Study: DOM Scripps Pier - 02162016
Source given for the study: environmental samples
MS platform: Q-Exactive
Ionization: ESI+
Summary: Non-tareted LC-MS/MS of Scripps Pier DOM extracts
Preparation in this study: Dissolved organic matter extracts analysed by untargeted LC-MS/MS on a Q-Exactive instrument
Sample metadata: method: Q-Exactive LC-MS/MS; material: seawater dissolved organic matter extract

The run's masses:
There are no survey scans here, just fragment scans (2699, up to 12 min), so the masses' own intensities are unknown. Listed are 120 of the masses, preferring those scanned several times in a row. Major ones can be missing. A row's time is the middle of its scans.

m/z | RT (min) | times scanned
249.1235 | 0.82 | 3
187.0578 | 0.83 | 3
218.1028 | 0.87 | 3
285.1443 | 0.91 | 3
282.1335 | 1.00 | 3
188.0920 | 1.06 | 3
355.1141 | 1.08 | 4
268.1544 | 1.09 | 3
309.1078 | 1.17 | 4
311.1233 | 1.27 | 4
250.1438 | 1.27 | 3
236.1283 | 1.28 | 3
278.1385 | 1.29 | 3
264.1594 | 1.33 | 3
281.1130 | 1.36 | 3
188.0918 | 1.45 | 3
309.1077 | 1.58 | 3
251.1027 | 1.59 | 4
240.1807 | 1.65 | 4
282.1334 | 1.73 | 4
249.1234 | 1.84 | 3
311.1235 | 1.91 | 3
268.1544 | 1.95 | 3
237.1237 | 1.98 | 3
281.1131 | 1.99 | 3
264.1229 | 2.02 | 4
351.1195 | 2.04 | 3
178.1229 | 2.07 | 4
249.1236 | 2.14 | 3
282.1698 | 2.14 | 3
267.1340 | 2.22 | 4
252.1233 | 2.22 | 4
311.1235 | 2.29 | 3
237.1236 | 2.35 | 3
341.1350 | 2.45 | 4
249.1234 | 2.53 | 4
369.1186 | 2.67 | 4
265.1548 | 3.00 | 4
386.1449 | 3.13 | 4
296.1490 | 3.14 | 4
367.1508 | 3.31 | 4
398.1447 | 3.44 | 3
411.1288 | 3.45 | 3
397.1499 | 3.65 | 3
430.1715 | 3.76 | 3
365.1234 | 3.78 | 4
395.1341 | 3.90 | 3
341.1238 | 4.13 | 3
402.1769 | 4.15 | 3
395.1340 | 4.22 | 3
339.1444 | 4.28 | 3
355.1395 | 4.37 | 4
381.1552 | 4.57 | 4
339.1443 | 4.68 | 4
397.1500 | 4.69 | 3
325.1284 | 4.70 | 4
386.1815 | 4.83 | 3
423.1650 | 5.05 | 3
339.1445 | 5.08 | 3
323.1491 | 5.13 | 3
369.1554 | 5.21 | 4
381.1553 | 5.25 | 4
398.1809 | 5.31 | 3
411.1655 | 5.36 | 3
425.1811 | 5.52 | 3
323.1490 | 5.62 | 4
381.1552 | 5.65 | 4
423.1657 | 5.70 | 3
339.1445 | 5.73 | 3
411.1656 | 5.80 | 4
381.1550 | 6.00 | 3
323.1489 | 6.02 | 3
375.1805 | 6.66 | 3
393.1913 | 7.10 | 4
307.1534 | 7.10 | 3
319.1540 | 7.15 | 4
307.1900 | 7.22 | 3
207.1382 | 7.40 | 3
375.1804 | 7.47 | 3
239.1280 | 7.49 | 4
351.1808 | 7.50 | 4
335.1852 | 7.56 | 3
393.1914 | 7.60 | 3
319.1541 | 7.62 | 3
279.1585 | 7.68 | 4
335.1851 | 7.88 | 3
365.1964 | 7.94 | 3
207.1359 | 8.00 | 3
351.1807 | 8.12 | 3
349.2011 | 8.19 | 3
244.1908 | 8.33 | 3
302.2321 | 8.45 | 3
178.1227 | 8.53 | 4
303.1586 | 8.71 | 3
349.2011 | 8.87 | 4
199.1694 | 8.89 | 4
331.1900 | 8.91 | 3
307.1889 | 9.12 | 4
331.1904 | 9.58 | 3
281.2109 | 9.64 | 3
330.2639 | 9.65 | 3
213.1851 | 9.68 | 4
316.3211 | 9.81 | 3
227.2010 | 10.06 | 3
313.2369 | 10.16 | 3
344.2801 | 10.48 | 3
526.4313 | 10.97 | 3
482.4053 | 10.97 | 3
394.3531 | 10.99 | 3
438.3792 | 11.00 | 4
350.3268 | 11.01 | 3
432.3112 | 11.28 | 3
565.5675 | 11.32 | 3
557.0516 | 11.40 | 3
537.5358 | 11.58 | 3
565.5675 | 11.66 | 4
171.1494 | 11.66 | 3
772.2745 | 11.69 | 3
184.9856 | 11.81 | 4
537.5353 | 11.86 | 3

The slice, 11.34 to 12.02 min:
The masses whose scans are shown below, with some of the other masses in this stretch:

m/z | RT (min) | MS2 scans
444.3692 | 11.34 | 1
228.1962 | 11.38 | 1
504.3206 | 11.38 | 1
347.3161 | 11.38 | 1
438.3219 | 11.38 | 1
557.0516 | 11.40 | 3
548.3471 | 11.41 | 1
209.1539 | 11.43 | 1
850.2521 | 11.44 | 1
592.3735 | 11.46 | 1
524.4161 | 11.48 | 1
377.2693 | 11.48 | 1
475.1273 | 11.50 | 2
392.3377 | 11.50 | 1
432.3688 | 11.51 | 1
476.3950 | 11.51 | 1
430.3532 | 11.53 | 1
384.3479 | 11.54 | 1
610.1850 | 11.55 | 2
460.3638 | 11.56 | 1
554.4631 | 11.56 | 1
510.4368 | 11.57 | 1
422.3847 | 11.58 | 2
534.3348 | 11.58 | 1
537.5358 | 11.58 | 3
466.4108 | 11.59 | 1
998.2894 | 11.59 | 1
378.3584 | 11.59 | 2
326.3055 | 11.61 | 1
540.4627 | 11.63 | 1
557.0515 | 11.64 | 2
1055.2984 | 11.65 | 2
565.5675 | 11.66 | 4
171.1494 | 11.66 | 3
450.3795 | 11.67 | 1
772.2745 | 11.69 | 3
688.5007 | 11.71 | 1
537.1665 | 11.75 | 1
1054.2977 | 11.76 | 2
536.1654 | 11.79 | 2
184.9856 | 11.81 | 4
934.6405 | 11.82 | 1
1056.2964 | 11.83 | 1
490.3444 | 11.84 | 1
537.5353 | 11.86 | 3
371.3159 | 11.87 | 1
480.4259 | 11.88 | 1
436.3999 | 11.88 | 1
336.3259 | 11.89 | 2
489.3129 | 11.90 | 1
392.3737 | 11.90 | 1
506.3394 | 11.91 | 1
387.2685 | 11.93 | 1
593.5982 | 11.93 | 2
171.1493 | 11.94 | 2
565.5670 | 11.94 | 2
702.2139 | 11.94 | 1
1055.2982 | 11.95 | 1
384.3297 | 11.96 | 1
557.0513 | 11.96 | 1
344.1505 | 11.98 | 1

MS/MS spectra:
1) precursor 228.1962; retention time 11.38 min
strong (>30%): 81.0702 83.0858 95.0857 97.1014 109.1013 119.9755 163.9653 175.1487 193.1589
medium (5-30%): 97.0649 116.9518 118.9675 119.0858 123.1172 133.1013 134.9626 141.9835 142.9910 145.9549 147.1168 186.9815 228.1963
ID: Composition C13H26NO2+; not identified further. (p = 0.99).
Peak assignments:
81.0702: C6H9+
83.0858: C6H11+
95.0857: C7H11+
97.0649: C6H9O+
97.1014: C7H13+
109.1013: C8H13+
119.0858: C9H11+
123.1172: C9H15+
133.1013: C10H13+
147.1168: C11H15+
175.1487: C13H19+ (loss of 2 H2O + NH3)
193.1589: C13H21O+ (loss of H2O + NH3)
228.1963: C13H26NO2+ (precursor)

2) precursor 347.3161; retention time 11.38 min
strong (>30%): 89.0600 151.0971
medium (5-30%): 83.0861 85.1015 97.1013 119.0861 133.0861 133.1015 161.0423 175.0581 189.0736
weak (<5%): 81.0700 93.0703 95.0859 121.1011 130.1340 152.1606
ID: [M+H]+ of C20H42O4; probably 2-[2-(2-tetradecoxyethoxy)ethoxy]ethanol, CCCCCCCCCCCCCCOCCOCCOCCO or a near isomer. (p = 0.70).
Peak assignments:
83.0861: C6H11+
85.1015: C6H13+
95.0859: C7H11+
97.1013: C7H13+
119.0861: C9H11+
121.1011: C9H13+
133.1015: C10H13+
151.0971: C6H15O4+

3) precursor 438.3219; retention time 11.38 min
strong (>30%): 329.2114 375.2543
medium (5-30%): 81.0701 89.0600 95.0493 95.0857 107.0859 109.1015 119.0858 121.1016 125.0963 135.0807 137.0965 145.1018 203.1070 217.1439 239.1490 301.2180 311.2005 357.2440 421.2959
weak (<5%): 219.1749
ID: Likely formula C25H40O5 ([M+NH4]+, ion C25H44NO5+). (p = 0.88).
Peak assignments:
81.0701: C6H9+
95.0493: C6H7O+
95.0857: C7H11+
107.0859: C8H11+
109.1015: C8H13+
119.0858: C9H11+
121.1016: C9H13+
125.0963: C8H13O+
135.0807: C9H11O+
137.0965: C9H13O+
145.1018: C11H13+
203.1070: C13H15O2+
217.1439: C11H21O4+
219.1749: C15H23O+
357.2440: C23H33O3+
375.2543: C23H35O4+
421.2959: C25H41O5+ (loss of NH3)

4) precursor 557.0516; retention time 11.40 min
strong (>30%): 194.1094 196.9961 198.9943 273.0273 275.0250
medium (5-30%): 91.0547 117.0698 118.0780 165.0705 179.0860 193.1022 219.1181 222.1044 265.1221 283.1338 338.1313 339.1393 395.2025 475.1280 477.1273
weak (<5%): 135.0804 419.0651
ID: Small ions: 165.0705 C13H9+, 117.0698 C9H9+, 91.0547 C7H7+. No confident formula. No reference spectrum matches.

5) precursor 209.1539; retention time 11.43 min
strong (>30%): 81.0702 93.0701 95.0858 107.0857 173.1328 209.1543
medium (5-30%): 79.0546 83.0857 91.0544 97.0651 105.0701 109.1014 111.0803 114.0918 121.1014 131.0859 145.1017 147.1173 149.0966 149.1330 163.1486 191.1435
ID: Composition C13H21O2+; not identified further. (p = 1.00).
Peak assignments:
79.0546: C6H7+
81.0702: C6H9+
83.0857: C6H11+
91.0544: C7H7+
93.0701: C7H9+
95.0858: C7H11+
97.0651: C6H9O+
105.0701: C8H9+
107.0857: C8H11+
109.1014: C8H13+
111.0803: C7H11O+ (loss of C6H10O)
121.1014: C9H13+ (loss of C4H8O2)
131.0859: C10H11+
145.1017: C11H13+
147.1173: C11H15+ (loss of C2H6O2)
149.0966: C10H13O+ (loss of C3H8O)
149.1330: C11H17+ (loss of C2H4O2)
163.1486: C12H19+ (loss of CH2O2)
173.1328: C13H17+ (loss of 2 H2O)
191.1435: C13H19O+ (loss of H2O)
209.1543: C13H21O2+ (precursor)

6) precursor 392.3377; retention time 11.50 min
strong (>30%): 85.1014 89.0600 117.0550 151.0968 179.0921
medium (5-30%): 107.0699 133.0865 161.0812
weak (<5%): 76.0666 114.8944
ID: Best ion formula, uncertain: C21H46NO5+. (p = 0.81).
Peak assignments:
85.1014: C6H13+
107.0699: C4H11O3+
117.0550: C5H9O3+
151.0968: C6H15O4+
161.0812: C7H13O4+
179.0921: C7H15O5+

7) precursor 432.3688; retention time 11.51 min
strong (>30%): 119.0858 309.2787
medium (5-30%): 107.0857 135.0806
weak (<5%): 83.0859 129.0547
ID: Likely formula C24H46O5 ([M+NH4]+, ion C24H50NO5+). (p = 0.90).
Structure candidates for C24H46O5 [M+NH4]+, most likely first:
2-[2-(2-hydroxyethoxy)ethoxy]ethyl (Z)-octadec-9-enoate, CCCCCCCCC=CCCCCCCCC(=O)OCCOCCOCCO 0.50
not listed 0.50
Peak assignments:
83.0859: C6H11+
107.0857: C8H11+
119.0858: C9H11+
129.0547: C6H9O3+
135.0806: C9H11O+

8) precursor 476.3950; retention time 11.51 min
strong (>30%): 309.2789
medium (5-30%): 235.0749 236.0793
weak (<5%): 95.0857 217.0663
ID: Composition C26H54NO6+; not identified further. Some main peaks are unassigned, so the spectrum may be mixed.

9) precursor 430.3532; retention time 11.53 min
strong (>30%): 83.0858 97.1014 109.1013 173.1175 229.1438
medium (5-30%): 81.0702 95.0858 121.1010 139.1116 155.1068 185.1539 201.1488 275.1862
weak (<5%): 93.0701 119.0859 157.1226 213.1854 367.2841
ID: Composition C24H48NO5+; not identified further. (p = 0.94).
Peak assignments:
81.0702: C6H9+
83.0858: C6H11+
95.0858: C7H11+
97.1014: C7H13+
109.1013: C8H13+
119.0859: C9H11+
121.1010: C9H13+
139.1116: C9H15O+
155.1068: C9H15O2+
173.1175: C9H17O3+
185.1539: C11H21O2+
201.1488: C11H21O3+
229.1438: C12H21O4+
275.1862: C14H27O5+
367.2841: C22H39O4+

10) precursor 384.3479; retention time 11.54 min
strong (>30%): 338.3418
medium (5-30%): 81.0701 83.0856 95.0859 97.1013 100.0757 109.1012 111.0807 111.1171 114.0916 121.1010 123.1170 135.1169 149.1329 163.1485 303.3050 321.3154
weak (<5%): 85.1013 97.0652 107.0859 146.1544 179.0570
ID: Likely formula C23H45NO3 ([M+H]+, ion C23H46NO3+). (p = 0.96).
Structure candidates for C23H45NO3 [M+H]+, most likely first:
23-amino-23-oxotricosanoic acid, NC(=O)CCCCCCCCCCCCCCCCCCCCCC(=O)O 0.14
not listed 0.86
Peak assignments:
81.0701: C6H9+
83.0856: C6H11+
85.1013: C6H13+
95.0859: C7H11+
97.1013: C7H13+
100.0757: C5H10NO+
109.1012: C8H13+
111.0807: C7H11O+
111.1171: C8H15+
114.0916: C6H12NO+
121.1010: C9H13+
123.1170: C9H15+
135.1169: C10H15+
146.1544: C8H20NO+
149.1329: C11H17+
163.1485: C12H19+
303.3050: C22H39+
321.3154: C22H41O+ (loss of CH5NO2)
338.3418: C22H44NO+ (loss of CH2O2)

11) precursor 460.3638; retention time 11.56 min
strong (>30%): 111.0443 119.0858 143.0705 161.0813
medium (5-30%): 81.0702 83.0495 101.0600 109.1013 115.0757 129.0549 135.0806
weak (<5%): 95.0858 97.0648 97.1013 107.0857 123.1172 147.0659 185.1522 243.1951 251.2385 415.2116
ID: Likely formula C25H46O6 ([M+NH4]+, ion C25H50NO6+). (p = 0.94).
Peak assignments:
81.0702: C6H9+
83.0495: C5H7O+
101.0600: C5H9O2+
107.0857: C8H11+
109.1013: C8H13+
111.0443: C6H7O2+
115.0757: C6H11O2+
119.0858: C9H11+
129.0549: C6H9O3+
135.0806: C9H11O+
143.0705: C7H11O3+
147.0659: C6H11O4+
161.0813: C7H13O4+

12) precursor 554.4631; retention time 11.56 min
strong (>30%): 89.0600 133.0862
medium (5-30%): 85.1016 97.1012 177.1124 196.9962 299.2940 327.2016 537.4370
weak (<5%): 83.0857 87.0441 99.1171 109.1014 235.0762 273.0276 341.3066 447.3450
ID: Likely formula C29H60O8 ([M+NH4]+, ion C29H64NO8+). (p = 0.97).
Structure candidates for C29H60O8 [M+NH4]+, most likely first:
CCCCCCCCCCCCCCCOCCOCCOCCOCCOCCOCCOCCO 0.48
not listed 0.52
Peak assignments:
83.0857: C6H11+
85.1016: C6H13+
97.1012: C7H13+
109.1014: C8H13+
299.2940: C19H39O2+
327.2016: C14H31O8+
537.4370: C29H61O8+ (loss of NH3)

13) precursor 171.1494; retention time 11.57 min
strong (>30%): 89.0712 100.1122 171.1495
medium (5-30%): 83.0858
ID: Likely formula C9H18N2O ([M+H]+, ion C9H19N2O+). (p = 0.98).
Structure candidates for C9H18N2O [M+H]+, most likely first:
1-Cyclohexyl-3-ethylurea, CCNC(=O)NC1CCCCC1 0.24
2-amino-N-cyclohexylpropanamide, CC(N)C(=O)NC1CCCCC1 0.07
not listed 0.69
Peak assignments:
83.0858: C6H11+ (loss of C3H8N2O)
89.0712: C3H9N2O+ (loss of C6H10)
100.1122: C6H14N+ (loss of C3H5NO)
171.1495: C9H19N2O+ (precursor)

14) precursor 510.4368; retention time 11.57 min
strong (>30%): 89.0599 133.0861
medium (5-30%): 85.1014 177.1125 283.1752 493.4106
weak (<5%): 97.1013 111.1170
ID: Likely formula C27H56O7 ([M+NH4]+, ion C27H60NO7+). (p = 0.98). Likely class: Organooxygen compounds.
Structure candidates for C27H56O7 [M+NH4]+, most likely first:
CCCCCCCCCCCCCCCOCCOCCOCCOCCOCCOCCO 0.50
not listed 0.50
Peak assignments:
85.1014: C6H13+
283.1752: C12H27O7+
493.4106: C27H57O7+ (loss of NH3)

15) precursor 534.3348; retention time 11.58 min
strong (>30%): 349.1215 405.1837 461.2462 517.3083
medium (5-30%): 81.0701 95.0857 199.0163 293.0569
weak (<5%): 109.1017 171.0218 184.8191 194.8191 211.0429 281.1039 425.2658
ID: Neutral losses: NH3 to 517.3083. Small ions: 95.0857 C7H11+, 81.0701 C6H9+. No confident formula. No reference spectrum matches.

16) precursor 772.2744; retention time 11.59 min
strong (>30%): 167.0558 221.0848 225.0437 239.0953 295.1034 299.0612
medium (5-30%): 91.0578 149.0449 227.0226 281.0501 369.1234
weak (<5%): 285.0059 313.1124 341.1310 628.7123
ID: Likely siloxane background ion. (p = 0.95)

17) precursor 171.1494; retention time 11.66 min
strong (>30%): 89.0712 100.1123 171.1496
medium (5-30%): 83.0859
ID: Likely formula C9H18N2O ([M+H]+, ion C9H19N2O+). (p = 0.98).
Structure candidates for C9H18N2O [M+H]+, most likely first:
1-Cyclohexyl-3-ethylurea, CCNC(=O)NC1CCCCC1 0.24
2-amino-N-cyclohexylpropanamide, CC(N)C(=O)NC1CCCCC1 0.07
not listed 0.69
Peak assignments:
83.0859: C6H11+ (loss of C3H8N2O)
89.0712: C3H9N2O+ (loss of C6H10)
100.1123: C6H14N+ (loss of C3H5NO)
171.1496: C9H19N2O+ (precursor)

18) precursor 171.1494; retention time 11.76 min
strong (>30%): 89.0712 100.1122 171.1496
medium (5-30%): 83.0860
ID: Likely formula C9H18N2O ([M+H]+, ion C9H19N2O+). (p = 0.98).
Structure candidates for C9H18N2O [M+H]+, most likely first:
1-Cyclohexyl-3-ethylurea, CCNC(=O)NC1CCCCC1 0.24
2-amino-N-cyclohexylpropanamide, CC(N)C(=O)NC1CCCCC1 0.07
not listed 0.69
Peak assignments:
83.0860: C6H11+ (loss of C3H8N2O)
89.0712: C3H9N2O+ (loss of C6H10)
100.1122: C6H14N+ (loss of C3H5NO)
171.1496: C9H19N2O+ (precursor)

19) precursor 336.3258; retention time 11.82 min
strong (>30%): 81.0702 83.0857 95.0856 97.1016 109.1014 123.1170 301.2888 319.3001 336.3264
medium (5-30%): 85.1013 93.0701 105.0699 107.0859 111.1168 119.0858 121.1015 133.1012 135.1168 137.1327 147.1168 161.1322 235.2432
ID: Composition C22H42NO+; not identified further. (p = 0.99).
Peak assignments:
81.0702: C6H9+
83.0857: C6H11+
85.1013: C6H13+
93.0701: C7H9+
95.0856: C7H11+
97.1016: C7H13+
105.0699: C8H9+
107.0859: C8H11+
109.1014: C8H13+
111.1168: C8H15+
119.0858: C9H11+
121.1015: C9H13+
123.1170: C9H15+
133.1012: C10H13+
135.1168: C10H15+
137.1327: C10H17+
147.1168: C11H15+
161.1322: C12H17+
235.2432: C17H31+
301.2888: C22H37+ (loss of H2O + NH3)
319.3001: C22H39O+ (loss of NH3)
336.3264: C22H42NO+ (precursor)

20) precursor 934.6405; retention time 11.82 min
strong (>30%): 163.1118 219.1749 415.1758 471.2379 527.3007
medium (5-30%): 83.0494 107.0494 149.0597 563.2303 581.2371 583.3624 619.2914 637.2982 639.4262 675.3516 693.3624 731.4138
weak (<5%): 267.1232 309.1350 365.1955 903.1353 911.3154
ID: [M+NH4]+ of C56H84O10, probably CC(C)(C)c1cc(CCC(=O)OCC(CO)(COC(=O)CCc2cc(C(C)(C)C)c(O)c(C(C)(C)C)c2)COC(=O)CCc2cc(C(C)(C)C)c(O)c(C(C)(C)C)c2)cc(C(C)(C)C)c1O. (p = 0.74).
Structure candidates for C56H84O10 [M+NH4]+, most likely first:
CC(C)(C)c1cc(CCC(=O)OCC(CO)(COC(=O)CCc2cc(C(C)(C)C)c(O)c(C(C)(C)C)c2)COC(=O)CCc2cc(C(C)(C)C)c(O)c(C(C)(C)C)c2)cc(C(C)(C)C)c1O 0.74
not listed 0.26
Peak assignments:
83.0494: C5H7O+
107.0494: C7H7O+ hydroxybenzyl
149.0597: C9H9O2+
163.1118: C11H15O+
219.1749: C15H23O+
365.1955: C20H29O6+
415.1758: C23H27O7+
471.2379: C27H35O7+
527.3007: C31H43O7+
581.2371: C32H37O10+
583.3624: C35H51O7+
639.4262: C39H59O7+
693.3624: C40H53O10+

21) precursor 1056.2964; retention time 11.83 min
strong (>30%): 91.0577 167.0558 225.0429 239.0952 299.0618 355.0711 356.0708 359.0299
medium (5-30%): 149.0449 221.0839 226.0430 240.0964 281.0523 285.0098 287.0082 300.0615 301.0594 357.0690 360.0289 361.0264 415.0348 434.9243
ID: Likely siloxane background ion. (p = 0.95)

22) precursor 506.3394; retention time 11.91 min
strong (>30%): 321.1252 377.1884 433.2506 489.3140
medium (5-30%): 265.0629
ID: [M+NH4]+ of C29H45O4P; best candidate, uncertain: bis(2,4-ditert-butylphenyl) methyl phosphate, COP(=O)(Oc1ccc(C(C)(C)C)cc1C(C)(C)C)Oc1ccc(C(C)(C)C)cc1C(C)(C)C. (p = 0.64).
Structure candidates for C29H45O4P [M+NH4]+, most likely first:
bis(2,4-ditert-butylphenyl) methyl phosphate, COP(=O)(Oc1ccc(C(C)(C)C)cc1C(C)(C)C)Oc1ccc(C(C)(C)C)cc1C(C)(C)C 0.64
not listed 0.36
Peak assignments:
265.0629: C13H14O4P+
321.1252: C17H22O4P+
377.1884: C21H30O4P+
433.2506: C25H38O4P+ (loss of C4H11N)
489.3140: C29H46O4P+ (loss of NH3)

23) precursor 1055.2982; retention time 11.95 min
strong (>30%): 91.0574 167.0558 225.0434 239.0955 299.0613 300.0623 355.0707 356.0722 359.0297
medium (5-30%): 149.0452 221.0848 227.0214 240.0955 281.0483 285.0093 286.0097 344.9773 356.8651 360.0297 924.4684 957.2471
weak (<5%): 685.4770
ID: Likely siloxane background ion. (p = 0.95)

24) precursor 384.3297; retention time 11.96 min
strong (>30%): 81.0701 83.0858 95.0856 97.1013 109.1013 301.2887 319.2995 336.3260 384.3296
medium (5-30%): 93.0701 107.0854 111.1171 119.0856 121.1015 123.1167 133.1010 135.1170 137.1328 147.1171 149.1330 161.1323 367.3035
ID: Likely formula C23H45NOS ([M+H]+, ion C23H46NOS+). (p = 0.85).
Peak assignments:
81.0701: C6H9+
83.0858: C6H11+
93.0701: C7H9+
95.0856: C7H11+
97.1013: C7H13+
107.0854: C8H11+
109.1013: C8H13+
111.1171: C8H15+
119.0856: C9H11+
121.1015: C9H13+
123.1167: C9H15+
133.1010: C10H13+
135.1170: C10H15+
137.1328: C10H17+
147.1171: C11H15+
149.1330: C11H17+
161.1323: C12H17+
301.2887: C22H37+
319.2995: C22H39O+
336.3260: C22H42NO+ (loss of CH4S)
367.3035: C23H43OS+ (loss of NH3)
384.3296: C23H46NOS+ (precursor)

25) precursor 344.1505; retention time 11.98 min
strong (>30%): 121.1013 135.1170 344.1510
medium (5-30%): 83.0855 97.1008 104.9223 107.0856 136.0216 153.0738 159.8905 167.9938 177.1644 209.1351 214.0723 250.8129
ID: Small ions: 135.1170 C10H15+, 121.1013 C9H13+, 107.0856 C8H11+, 97.1008 C7H13+, 83.0855 C6H11+. Formula candidates: C20H26NS2+ 0.22. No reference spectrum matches.

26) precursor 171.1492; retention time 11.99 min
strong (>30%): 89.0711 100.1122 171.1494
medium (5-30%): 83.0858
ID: Likely formula C9H18N2O ([M+H]+, ion C9H19N2O+). (p = 0.98).
Structure candidates for C9H18N2O [M+H]+, most likely first:
1-Cyclohexyl-3-ethylurea, CCNC(=O)NC1CCCCC1 0.24
2-amino-N-cyclohexylpropanamide, CC(N)C(=O)NC1CCCCC1 0.07
not listed 0.69
Peak assignments:
83.0858: C6H11+ (loss of C3H8N2O)
89.0711: C3H9N2O+ (loss of C6H10)
100.1122: C6H14N+ (loss of C3H5NO)
171.1494: C9H19N2O+ (precursor)

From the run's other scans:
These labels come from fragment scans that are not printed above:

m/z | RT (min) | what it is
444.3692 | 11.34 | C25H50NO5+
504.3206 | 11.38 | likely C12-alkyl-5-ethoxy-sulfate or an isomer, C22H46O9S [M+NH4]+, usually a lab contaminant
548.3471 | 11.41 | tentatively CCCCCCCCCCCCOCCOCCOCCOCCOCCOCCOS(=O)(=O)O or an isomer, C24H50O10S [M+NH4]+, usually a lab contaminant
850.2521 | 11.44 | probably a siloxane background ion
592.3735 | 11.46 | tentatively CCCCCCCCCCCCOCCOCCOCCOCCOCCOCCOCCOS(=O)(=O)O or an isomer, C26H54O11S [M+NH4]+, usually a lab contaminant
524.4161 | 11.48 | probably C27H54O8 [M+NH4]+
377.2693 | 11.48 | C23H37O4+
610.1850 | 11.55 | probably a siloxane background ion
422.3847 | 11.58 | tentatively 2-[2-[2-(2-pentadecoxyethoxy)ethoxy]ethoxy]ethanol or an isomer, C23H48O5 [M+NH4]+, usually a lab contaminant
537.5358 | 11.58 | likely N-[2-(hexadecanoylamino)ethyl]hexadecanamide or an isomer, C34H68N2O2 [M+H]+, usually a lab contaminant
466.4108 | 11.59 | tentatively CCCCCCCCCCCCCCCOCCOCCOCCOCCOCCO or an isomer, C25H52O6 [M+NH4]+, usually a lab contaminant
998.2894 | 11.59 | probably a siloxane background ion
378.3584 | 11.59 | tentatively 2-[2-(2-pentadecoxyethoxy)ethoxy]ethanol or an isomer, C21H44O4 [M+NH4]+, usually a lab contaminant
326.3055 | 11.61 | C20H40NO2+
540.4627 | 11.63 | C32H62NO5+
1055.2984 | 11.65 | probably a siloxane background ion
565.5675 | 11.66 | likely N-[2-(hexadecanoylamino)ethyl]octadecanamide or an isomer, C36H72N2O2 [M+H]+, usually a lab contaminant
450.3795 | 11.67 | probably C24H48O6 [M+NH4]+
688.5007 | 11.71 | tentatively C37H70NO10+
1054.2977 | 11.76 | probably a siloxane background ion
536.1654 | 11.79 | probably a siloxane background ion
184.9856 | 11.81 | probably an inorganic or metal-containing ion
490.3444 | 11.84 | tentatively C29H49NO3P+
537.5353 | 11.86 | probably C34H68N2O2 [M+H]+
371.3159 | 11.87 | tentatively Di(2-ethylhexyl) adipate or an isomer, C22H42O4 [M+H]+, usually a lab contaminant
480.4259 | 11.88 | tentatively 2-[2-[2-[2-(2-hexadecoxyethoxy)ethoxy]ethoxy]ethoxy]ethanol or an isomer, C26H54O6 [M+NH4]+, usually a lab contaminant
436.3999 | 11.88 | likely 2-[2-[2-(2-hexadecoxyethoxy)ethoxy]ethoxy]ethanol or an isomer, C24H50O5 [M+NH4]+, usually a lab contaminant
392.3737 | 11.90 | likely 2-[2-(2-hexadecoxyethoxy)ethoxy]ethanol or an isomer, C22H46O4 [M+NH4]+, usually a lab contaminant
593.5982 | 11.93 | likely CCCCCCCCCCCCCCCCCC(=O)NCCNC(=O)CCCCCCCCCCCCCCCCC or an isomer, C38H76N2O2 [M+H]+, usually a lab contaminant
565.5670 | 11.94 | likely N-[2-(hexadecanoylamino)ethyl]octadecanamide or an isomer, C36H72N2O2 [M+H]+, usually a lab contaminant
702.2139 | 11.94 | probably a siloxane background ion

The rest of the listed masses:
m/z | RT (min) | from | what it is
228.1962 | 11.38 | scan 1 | C13H26NO2+
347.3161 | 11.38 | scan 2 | likely 2-[2-(2-tetradecoxyethoxy)ethoxy]ethanol or an isomer, C20H42O4 [M+H]+, usually a lab contaminant
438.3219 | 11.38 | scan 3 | probably C25H40O5 [M+NH4]+
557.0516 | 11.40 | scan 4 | unknown
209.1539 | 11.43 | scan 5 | C13H21O2+
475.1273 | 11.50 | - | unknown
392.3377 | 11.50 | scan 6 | tentatively C21H46NO5+
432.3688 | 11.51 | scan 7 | probably C24H46O5 [M+NH4]+
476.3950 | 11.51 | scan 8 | probably C26H54NO6+ (the spectrum may be mixed)
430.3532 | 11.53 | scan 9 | C24H48NO5+
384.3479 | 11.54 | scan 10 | probably C23H45NO3 [M+H]+
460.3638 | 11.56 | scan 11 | probably C25H46O6 [M+NH4]+
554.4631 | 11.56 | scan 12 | probably C29H60O8 [M+NH4]+, in a PEG-type series, so probably a contaminant
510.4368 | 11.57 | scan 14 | probably C27H56O7 [M+NH4]+, in a PEG-type series, so probably a contaminant
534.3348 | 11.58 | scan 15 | unknown
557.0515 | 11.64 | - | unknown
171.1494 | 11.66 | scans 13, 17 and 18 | probably C9H18N2O [M+H]+
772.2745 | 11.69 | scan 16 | probably a siloxane background ion
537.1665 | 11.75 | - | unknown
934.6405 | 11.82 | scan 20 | likely CC(C)(C)c1cc(CCC(=O)OCC(CO)(COC(=O)CCc2cc(C(C)(C)C)c(O)c(C(C)(C)C)c2)COC(=O)CCc2cc(C(C)(C)C)c(O)c(C(C)(C)C)c2)cc(C(C)(C)C)c1O, C56H84O10 [M+NH4]+, usually a lab contaminant
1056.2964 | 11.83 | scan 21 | probably a siloxane background ion
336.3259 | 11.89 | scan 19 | C22H42NO+
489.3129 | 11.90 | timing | probably [M+H]+ of the molecule that gives 506.3394 (tentatively bis(2,4-ditert-butylphenyl) methyl phosphate), usually a lab contaminant
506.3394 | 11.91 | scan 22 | tentatively bis(2,4-ditert-butylphenyl) methyl phosphate, C29H45O4P [M+NH4]+, usually a lab contaminant
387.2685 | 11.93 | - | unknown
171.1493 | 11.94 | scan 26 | probably C9H18N2O [M+H]+
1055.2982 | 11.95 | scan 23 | probably a siloxane background ion
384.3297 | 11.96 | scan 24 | probably C23H45NOS [M+H]+
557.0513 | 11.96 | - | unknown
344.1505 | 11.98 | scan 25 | unknown

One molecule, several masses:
- At 11.91 min, 2 masses probably come from one molecule, tentatively bis(2,4-ditert-butylphenyl) methyl phosphate (C29H45O4P), usually a lab contaminant: 506.3394 [M+NH4]+ and 489.3129 [M+H]+.